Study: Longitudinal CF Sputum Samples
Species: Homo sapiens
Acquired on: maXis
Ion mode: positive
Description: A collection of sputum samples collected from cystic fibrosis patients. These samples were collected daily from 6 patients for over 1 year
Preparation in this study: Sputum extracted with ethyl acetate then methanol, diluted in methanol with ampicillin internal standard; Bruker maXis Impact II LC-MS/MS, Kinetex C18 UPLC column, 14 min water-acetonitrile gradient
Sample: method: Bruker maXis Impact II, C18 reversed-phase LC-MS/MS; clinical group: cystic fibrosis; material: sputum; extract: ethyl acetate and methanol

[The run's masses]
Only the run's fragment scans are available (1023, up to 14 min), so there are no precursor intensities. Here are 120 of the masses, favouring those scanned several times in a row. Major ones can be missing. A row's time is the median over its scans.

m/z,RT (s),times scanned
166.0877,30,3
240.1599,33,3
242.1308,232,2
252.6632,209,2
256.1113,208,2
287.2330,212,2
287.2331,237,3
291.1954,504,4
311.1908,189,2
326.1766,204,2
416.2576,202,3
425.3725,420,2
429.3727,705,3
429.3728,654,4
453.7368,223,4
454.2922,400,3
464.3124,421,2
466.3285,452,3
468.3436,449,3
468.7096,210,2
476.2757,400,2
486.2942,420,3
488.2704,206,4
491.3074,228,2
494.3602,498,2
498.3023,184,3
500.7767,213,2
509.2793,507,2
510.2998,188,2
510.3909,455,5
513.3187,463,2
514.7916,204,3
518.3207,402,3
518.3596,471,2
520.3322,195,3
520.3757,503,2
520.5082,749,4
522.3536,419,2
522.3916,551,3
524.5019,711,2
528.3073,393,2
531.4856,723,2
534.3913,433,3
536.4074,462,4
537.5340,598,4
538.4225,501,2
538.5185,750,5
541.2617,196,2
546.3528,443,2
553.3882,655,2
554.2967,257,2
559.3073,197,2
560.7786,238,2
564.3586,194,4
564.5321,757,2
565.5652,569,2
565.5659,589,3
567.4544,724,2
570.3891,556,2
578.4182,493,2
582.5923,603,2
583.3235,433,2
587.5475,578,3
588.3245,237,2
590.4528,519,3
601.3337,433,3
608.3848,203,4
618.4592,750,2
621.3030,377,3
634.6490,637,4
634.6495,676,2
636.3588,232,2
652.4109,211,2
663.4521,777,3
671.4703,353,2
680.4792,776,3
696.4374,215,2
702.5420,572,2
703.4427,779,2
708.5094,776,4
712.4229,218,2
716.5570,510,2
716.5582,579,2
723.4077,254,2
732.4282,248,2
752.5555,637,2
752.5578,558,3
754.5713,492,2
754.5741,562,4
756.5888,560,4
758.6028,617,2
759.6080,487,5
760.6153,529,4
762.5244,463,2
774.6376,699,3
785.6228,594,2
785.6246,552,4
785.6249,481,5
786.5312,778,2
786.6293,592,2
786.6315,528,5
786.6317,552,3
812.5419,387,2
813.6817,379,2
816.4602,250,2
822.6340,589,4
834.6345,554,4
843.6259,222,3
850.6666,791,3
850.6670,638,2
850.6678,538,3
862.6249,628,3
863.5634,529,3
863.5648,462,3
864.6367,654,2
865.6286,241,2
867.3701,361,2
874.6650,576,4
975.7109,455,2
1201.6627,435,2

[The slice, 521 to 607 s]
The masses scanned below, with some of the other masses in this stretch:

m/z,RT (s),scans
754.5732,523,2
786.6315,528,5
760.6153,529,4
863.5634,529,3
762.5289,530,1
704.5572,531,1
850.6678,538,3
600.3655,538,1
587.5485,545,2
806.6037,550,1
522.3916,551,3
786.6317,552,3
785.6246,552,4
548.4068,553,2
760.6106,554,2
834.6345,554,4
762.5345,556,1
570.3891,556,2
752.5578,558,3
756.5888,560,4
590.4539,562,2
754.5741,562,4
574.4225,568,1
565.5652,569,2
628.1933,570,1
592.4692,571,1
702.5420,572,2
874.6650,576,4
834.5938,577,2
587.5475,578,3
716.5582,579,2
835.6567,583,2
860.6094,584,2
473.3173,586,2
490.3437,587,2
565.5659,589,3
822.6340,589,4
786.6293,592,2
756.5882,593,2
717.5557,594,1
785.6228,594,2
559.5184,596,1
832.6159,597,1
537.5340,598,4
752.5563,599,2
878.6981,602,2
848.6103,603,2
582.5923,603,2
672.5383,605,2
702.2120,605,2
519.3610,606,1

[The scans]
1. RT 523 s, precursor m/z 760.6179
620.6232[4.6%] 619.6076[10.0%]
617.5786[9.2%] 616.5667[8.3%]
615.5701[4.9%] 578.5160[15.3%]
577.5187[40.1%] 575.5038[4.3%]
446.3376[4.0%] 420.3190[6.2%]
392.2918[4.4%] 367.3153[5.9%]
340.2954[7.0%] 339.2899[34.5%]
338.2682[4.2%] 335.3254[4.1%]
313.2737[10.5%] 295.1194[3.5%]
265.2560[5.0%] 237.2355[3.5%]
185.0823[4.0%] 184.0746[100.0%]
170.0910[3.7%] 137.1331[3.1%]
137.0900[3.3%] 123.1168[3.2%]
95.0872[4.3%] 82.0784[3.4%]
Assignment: ether phosphatidylcholine; PC O-35:1; C43H86NO7P; [M+H]+.
Assigned peaks: 619.6076 C41H79O3+; 578.5160 C36H68NO4+; 577.5187 C37H69O4+; 339.2899 C21H39O3+; 313.2737 C19H37O3+; 185.0823 C9H13O4+; 184.0746 C5H15NO4P+

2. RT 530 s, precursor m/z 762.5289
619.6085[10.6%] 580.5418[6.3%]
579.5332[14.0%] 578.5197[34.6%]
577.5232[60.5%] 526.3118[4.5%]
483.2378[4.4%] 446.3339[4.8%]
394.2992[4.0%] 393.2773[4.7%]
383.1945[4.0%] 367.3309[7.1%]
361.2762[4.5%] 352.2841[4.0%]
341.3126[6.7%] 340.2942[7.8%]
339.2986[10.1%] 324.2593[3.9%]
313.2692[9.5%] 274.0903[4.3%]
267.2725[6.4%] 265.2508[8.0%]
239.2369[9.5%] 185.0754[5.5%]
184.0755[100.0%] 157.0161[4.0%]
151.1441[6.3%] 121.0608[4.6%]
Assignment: Lipid: PS 34:1 (C40H76NO10P, [M+H]+).
Assigned peaks: 578.5197 C36H68NO4+; 577.5232 C37H69O4+; 483.2378 C21H40O10P+; 394.2992 C23H40NO4+; 393.2773 C20H42O5P+; 361.2762 C23H37O3+; 239.2369 C16H31O+

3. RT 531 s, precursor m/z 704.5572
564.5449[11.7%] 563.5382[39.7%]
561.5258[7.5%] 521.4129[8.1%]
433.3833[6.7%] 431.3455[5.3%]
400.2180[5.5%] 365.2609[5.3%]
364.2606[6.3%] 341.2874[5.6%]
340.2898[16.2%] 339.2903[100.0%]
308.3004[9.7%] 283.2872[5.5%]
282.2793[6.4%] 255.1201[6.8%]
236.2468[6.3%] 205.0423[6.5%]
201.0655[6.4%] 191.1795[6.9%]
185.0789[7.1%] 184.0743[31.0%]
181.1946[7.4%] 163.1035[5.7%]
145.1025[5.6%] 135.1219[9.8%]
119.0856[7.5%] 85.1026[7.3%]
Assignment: Ion formula C39H79NO7P+; adduct and structure open. Estimated probability 1.00. Likely class: Glycerophospholipids.
Assigned peaks: 561.5258 C37H69O3+; 433.3833 C25H54O3P+; 341.2874 C24H37O+; 339.2903 C21H39O3+; 282.2793 C18H36NO+; 191.1795 C14H23+; 184.0743 C5H15NO4P+; 145.1025 C11H13+; 119.0856 C9H11+; 85.1026 C6H13+

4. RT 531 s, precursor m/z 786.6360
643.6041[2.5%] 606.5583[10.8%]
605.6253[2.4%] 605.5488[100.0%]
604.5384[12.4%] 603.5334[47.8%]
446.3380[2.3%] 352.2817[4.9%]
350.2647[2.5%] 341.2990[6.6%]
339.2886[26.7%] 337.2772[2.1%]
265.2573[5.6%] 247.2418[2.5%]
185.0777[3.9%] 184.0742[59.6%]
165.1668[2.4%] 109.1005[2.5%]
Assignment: The ion is best explained as C45H89NO7P+.
Assigned peaks: 606.5583 C35H77NO4P+; 184.0742 C5H15NO4P+

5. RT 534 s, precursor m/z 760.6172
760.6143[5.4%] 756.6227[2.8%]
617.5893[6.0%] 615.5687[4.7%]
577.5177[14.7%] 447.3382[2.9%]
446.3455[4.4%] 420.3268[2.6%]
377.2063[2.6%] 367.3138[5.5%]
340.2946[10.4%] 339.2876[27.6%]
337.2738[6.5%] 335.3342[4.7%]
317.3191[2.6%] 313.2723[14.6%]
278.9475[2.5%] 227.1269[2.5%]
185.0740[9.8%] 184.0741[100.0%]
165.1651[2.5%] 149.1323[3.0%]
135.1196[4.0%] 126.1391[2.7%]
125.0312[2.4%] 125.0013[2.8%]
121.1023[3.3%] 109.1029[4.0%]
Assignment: Lipid: PC O-35:1 (C43H86NO7P, [M+H]+).
Assigned peaks: 617.5893 C41H77O3+; 337.2738 C21H37O3+; 335.3342 C23H43O+; 184.0741 C5H15NO4P+

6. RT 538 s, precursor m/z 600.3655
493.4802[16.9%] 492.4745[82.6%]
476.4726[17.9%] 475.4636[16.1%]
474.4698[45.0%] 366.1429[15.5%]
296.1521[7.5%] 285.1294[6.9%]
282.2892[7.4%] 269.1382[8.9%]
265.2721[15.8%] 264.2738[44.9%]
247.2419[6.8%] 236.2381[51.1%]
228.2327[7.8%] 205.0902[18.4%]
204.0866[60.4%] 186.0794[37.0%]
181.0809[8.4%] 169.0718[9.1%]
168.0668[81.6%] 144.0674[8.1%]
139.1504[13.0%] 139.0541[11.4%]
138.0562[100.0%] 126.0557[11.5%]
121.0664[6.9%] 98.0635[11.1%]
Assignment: Low-mass fragments fit 168.0668 C8H10NO3+, 138.0562 C7H8NO2+, 126.0557 C6H8NO2+. No confident formula. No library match.

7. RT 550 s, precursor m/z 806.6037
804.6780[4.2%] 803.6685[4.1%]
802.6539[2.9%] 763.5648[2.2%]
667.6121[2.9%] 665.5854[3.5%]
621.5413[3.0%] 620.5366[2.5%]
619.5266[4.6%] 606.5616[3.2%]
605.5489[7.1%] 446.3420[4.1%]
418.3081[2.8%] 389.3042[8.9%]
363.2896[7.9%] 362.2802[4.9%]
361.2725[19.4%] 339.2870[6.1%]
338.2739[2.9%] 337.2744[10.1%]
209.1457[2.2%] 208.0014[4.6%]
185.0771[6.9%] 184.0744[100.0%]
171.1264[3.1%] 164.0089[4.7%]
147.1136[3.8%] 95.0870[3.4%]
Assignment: Tentative composition C47H85NO7P+. Estimated probability 0.64. Likely class: Glycerophospholipids.
Assigned peaks: 619.5266 C39H72O3P+; 446.3420 C24H49NO4P+; 363.2896 C23H39O3+; 337.2744 C21H37O3+; 208.0014 C5H7NO6P+; 184.0744 C5H15NO4P+

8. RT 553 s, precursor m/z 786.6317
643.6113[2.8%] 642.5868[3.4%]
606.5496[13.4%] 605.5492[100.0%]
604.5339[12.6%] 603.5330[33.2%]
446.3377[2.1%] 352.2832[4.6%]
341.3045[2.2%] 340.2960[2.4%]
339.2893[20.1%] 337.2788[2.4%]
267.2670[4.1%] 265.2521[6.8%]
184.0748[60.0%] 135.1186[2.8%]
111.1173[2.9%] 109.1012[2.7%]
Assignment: Level 4: C45H89NO7P+.
Assigned peaks: 339.2893 C21H39O3+; 184.0748 C5H15NO4P+

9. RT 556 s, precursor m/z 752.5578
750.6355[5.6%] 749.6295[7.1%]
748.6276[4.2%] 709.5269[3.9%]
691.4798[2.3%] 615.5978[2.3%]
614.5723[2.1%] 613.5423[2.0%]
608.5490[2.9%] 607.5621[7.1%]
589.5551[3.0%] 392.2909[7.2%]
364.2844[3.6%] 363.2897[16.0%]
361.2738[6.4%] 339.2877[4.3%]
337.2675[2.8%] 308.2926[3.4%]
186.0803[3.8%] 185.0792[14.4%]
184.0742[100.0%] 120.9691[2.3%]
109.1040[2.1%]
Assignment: Ion formula C43H79NO7P+; adduct and structure open. Estimated probability 0.93. Likely class: Glycerophospholipids.
Assigned peaks: 363.2897 C23H39O3+; 361.2738 C23H37O3+; 184.0742 C5H15NO4P+

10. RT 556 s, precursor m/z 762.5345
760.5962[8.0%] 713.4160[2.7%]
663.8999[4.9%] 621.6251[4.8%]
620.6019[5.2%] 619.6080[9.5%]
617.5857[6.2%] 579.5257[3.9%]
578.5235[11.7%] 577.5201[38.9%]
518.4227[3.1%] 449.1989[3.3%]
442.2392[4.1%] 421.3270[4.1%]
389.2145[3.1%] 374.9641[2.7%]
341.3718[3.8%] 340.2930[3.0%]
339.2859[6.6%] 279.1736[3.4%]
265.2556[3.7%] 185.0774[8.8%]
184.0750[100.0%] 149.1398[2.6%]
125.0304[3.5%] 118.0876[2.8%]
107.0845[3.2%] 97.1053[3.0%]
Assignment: Tentative composition C42H78NNaO7P+. Another ion of the same compound would help confirm this. Estimated probability 0.73.
Assigned peaks: 620.6019 C40H78NO3+; 617.5857 C39H78NaO3+; 442.2392 C22H37NO6P+

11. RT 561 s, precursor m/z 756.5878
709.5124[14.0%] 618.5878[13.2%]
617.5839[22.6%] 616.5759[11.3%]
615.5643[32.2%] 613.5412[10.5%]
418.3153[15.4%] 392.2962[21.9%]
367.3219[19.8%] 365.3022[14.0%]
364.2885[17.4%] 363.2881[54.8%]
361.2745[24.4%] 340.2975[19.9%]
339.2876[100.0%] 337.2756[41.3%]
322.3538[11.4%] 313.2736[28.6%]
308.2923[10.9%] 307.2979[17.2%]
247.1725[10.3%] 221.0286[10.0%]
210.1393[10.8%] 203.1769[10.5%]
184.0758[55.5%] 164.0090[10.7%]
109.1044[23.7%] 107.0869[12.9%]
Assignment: Ion formula C43H83NO7P+; adduct and structure open.

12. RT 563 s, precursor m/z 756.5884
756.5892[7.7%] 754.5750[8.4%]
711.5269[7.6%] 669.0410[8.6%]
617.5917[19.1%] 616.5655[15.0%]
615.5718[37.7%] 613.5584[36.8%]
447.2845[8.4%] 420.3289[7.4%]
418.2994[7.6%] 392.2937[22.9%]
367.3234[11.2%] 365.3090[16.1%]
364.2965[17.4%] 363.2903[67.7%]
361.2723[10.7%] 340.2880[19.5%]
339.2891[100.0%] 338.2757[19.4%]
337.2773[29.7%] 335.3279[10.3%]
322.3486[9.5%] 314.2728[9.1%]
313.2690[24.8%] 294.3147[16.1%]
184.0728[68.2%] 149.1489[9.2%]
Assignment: Ion formula C43H83NO7P+; adduct and structure open. Estimated probability 0.93. Likely class: Glycerophospholipids.
Assigned peaks: 756.5892 C43H83NO7P+ precursor; 617.5917 C41H77O3+; 615.5718 C41H75O3+; 613.5584 C41H73O3+; 392.2937 C20H43NO4P+; 367.3234 C23H43O3+; 363.2903 C23H39O3+; 340.2880 C20H38NO3+; 339.2891 C21H39O3+; 322.3486 C22H44N+

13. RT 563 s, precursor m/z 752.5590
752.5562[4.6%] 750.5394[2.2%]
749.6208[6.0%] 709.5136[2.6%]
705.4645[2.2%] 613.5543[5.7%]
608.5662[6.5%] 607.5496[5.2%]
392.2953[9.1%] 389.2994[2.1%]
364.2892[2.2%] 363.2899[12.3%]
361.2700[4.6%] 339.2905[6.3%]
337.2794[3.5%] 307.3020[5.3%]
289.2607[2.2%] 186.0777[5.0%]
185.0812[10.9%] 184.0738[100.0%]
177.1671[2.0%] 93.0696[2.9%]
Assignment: Ion formula C43H79NO7P+; adduct and structure open. Estimated probability 0.93. Likely class: Glycerophospholipids.
Assigned peaks: 752.5562 C43H79NO7P+ precursor; 608.5662 C38H74NO4+; 607.5496 C42H71O2+; 363.2899 C23H39O3+; 339.2905 C21H39O3+; 307.3020 C21H39O+; 185.0812 C9H13O4+; 184.0738 C5H15NO4P+

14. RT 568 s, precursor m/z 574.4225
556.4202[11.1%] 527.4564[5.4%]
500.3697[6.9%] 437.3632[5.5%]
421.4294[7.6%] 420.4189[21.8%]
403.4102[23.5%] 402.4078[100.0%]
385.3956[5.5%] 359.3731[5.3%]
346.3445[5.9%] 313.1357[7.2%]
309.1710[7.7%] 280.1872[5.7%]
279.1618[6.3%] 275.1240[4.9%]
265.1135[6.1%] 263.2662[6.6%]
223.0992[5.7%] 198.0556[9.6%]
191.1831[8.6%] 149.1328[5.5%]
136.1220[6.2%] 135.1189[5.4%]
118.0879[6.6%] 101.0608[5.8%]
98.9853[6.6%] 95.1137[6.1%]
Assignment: Low-mass fragments fit 149.1328 C11H17+, 101.0608 C5H9O2+. No confident formula. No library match.

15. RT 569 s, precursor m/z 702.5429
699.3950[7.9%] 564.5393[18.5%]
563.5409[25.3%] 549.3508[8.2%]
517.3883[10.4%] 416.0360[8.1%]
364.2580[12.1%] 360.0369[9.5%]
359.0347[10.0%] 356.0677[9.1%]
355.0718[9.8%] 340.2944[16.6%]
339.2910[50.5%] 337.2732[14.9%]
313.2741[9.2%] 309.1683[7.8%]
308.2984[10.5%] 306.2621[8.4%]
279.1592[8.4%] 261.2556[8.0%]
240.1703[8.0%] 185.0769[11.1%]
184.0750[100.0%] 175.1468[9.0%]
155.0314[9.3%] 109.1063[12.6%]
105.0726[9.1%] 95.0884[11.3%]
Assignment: Ion formula C39H77NO7P+; adduct and structure open. Estimated probability 0.93. Likely class: Glycerophospholipids.
Assigned peaks: 564.5393 C36H70NO3+; 563.5409 C37H71O3+; 339.2910 C21H39O3+; 313.2741 C19H37O3+; 279.1592 C16H23O4+; 184.0750 C5H15NO4P+

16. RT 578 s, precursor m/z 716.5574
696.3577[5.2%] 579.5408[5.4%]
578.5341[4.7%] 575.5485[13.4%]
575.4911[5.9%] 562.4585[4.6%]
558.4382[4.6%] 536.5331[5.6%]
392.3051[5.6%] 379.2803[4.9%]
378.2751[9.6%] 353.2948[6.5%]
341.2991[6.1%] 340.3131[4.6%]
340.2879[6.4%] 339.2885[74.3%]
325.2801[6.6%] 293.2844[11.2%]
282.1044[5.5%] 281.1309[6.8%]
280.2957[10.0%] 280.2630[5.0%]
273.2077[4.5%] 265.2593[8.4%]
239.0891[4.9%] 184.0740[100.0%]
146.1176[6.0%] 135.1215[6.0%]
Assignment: Level 3: PC O-32:2 | C40H78NO7P | [M+H]+. Only the total of carbons and double bonds is known.
Assigned peaks: 579.5408 C37H71O4+; 340.2879 C20H38NO3+; 293.2844 C20H37O+; 281.1309 C15H22O3P+; 273.2077 C15H29O4+; 184.0740 C5H15NO4P+; 146.1176 C7H16NO2+

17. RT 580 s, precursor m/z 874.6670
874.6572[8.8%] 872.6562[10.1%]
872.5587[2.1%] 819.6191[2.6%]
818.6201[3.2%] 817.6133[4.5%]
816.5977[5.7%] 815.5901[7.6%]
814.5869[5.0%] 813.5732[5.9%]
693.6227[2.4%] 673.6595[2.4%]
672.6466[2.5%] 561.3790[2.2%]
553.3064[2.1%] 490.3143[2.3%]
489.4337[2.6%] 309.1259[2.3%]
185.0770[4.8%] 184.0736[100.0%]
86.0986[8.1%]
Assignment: Level 3: PC O-44:7 | C52H92NO7P | [M+H]+.
Assigned peaks: 817.6133 C49H86O7P+; 816.5977 C48H83NO7P+; 184.0736 C5H15NO4P+

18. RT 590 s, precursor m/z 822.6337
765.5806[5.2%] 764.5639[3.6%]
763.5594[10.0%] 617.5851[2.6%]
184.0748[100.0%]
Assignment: Lipid: PC O-40:5 (C48H88NO7P, [M+H]+).
Assigned peaks: 765.5806 C45H82O7P+; 184.0748 C5H15NO4P+

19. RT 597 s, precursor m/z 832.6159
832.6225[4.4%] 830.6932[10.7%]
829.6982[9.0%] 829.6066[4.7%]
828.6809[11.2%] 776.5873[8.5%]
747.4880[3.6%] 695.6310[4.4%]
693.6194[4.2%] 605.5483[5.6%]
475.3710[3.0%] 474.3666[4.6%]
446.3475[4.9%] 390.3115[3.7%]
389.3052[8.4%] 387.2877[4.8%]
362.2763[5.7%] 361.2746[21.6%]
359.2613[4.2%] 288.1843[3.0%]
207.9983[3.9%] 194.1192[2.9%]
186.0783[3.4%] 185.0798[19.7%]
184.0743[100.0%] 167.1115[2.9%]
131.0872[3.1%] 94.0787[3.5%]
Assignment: The ion is best explained as C49H87NO7P+.
Assigned peaks: 832.6225 C49H87NO7P+ precursor; 693.6194 C47H81O3+; 389.3052 C25H41O3+; 361.2746 C23H37O3+; 359.2613 C23H35O3+; 184.0743 C5H15NO4P+

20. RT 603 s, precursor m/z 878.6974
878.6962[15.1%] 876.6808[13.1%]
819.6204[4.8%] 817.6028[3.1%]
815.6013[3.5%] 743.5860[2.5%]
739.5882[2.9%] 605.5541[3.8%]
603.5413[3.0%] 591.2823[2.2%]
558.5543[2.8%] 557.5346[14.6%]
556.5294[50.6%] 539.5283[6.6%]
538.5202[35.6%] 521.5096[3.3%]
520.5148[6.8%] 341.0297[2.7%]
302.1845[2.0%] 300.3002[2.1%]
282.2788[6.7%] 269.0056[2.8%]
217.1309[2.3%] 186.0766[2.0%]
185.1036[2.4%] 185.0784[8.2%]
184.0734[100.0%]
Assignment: [M+H]+ of PC O-44:5, C52H96NO7P (rule-based lipid annotation).
Assigned peaks: 878.6962 C52H97NO7P+ precursor; 538.5202 C34H68NO3+; 184.0734 C5H15NO4P+

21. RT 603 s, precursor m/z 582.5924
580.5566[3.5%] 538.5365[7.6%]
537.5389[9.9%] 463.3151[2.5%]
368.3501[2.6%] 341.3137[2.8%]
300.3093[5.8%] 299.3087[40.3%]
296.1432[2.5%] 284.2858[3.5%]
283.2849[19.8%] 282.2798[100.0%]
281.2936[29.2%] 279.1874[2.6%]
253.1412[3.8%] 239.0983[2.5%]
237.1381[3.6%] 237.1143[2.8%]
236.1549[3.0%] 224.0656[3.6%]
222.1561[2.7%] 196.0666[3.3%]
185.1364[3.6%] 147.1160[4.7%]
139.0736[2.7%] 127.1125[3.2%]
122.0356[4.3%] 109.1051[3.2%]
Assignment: Ion formula C36H76N3O2+; adduct and structure open. Another ion of the same compound would help confirm this. Estimated probability 0.94.
Assigned peaks: 538.5365 C33H68N3O2+; 537.5389 C34H69N2O2+; 299.3087 C18H39N2O+; 282.2798 C18H36NO+

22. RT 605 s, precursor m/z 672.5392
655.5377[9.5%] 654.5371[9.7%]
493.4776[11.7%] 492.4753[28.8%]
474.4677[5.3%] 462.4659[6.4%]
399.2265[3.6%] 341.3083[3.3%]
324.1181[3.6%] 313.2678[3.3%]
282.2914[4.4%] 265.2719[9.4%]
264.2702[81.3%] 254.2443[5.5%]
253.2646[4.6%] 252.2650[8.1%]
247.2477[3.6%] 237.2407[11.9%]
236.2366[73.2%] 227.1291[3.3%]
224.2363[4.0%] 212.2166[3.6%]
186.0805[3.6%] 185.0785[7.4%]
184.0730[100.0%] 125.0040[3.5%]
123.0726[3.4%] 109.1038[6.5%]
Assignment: Lipid: HexCer 32:1;O2 (C38H73NO8, [M+H]+). Only the total of carbons and double bonds is known.
Assigned peaks: 654.5371 C38H72NO7+; 474.4677 C32H60NO+; 264.2702 C18H34N+

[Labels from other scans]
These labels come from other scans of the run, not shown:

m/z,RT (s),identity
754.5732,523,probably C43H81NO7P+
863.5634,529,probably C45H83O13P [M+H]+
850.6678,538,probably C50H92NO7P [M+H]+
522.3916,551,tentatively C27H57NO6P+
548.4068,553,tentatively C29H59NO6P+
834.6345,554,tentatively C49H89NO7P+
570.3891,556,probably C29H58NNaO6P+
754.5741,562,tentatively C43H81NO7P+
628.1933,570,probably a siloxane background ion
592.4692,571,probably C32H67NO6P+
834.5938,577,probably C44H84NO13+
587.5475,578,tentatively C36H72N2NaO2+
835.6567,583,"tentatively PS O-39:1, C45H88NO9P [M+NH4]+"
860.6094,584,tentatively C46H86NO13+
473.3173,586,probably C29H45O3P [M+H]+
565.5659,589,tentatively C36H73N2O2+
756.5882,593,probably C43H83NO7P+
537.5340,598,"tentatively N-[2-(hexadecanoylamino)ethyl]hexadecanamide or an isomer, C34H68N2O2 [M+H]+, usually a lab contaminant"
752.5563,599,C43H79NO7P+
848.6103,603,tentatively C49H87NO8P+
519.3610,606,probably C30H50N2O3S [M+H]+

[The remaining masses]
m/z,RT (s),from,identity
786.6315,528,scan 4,C45H89NO7P+
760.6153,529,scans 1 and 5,"PC O-35:1, C43H86NO7P [M+H]+"
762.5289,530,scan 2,"PS 34:1, C40H76NO10P [M+H]+"
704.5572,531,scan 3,C39H79NO7P+
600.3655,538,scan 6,no label
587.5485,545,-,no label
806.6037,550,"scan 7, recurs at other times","tentatively C47H85NO7P+ (perhaps background, or a peak's tail)"
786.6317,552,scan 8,C45H89NO7P+
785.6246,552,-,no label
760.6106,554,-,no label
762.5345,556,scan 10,tentatively C42H78NNaO7P+
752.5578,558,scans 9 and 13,C43H79NO7P+
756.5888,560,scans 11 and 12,probably C43H83NO7P+
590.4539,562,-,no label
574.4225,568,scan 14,no label
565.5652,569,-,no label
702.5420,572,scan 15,C39H77NO7P+
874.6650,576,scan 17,"PC O-44:7, C52H92NO7P [M+H]+"
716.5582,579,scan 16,"PC O-32:2, C40H78NO7P [M+H]+"
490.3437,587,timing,probably [M+NH4]+ of the molecule that gives 473.3173 (C29H45O3P)
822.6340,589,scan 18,"PC O-40:5, C48H88NO7P [M+H]+"
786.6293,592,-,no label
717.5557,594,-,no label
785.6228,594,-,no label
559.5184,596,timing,"probably [M+Na]+ of the molecule that gives 537.5340 (tentatively N-[2-(hexadecanoylamino)ethyl]hexadecanamide or an isomer), usually a lab contaminant"
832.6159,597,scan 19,C49H87NO7P+
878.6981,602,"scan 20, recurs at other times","PC O-44:5, C52H96NO7P [M+H]+ (perhaps background, or a peak's tail)"
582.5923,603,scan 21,probably C36H76N3O2+
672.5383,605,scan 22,"HexCer 32:1;O2, C38H73NO8 [M+H]+"
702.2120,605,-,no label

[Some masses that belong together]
- At 586 s, 2 masses probably come from one molecule, C29H45O3P: 473.3173 [M+H]+ and 490.3437 [M+NH4]+.
- At 598 s, 2 masses probably come from one molecule, tentatively N-[2-(hexadecanoylamino)ethyl]hexadecanamide or an isomer (C34H68N2O2), usually a lab contaminant: 537.5340 [M+H]+ and 559.5184 [M+Na]+.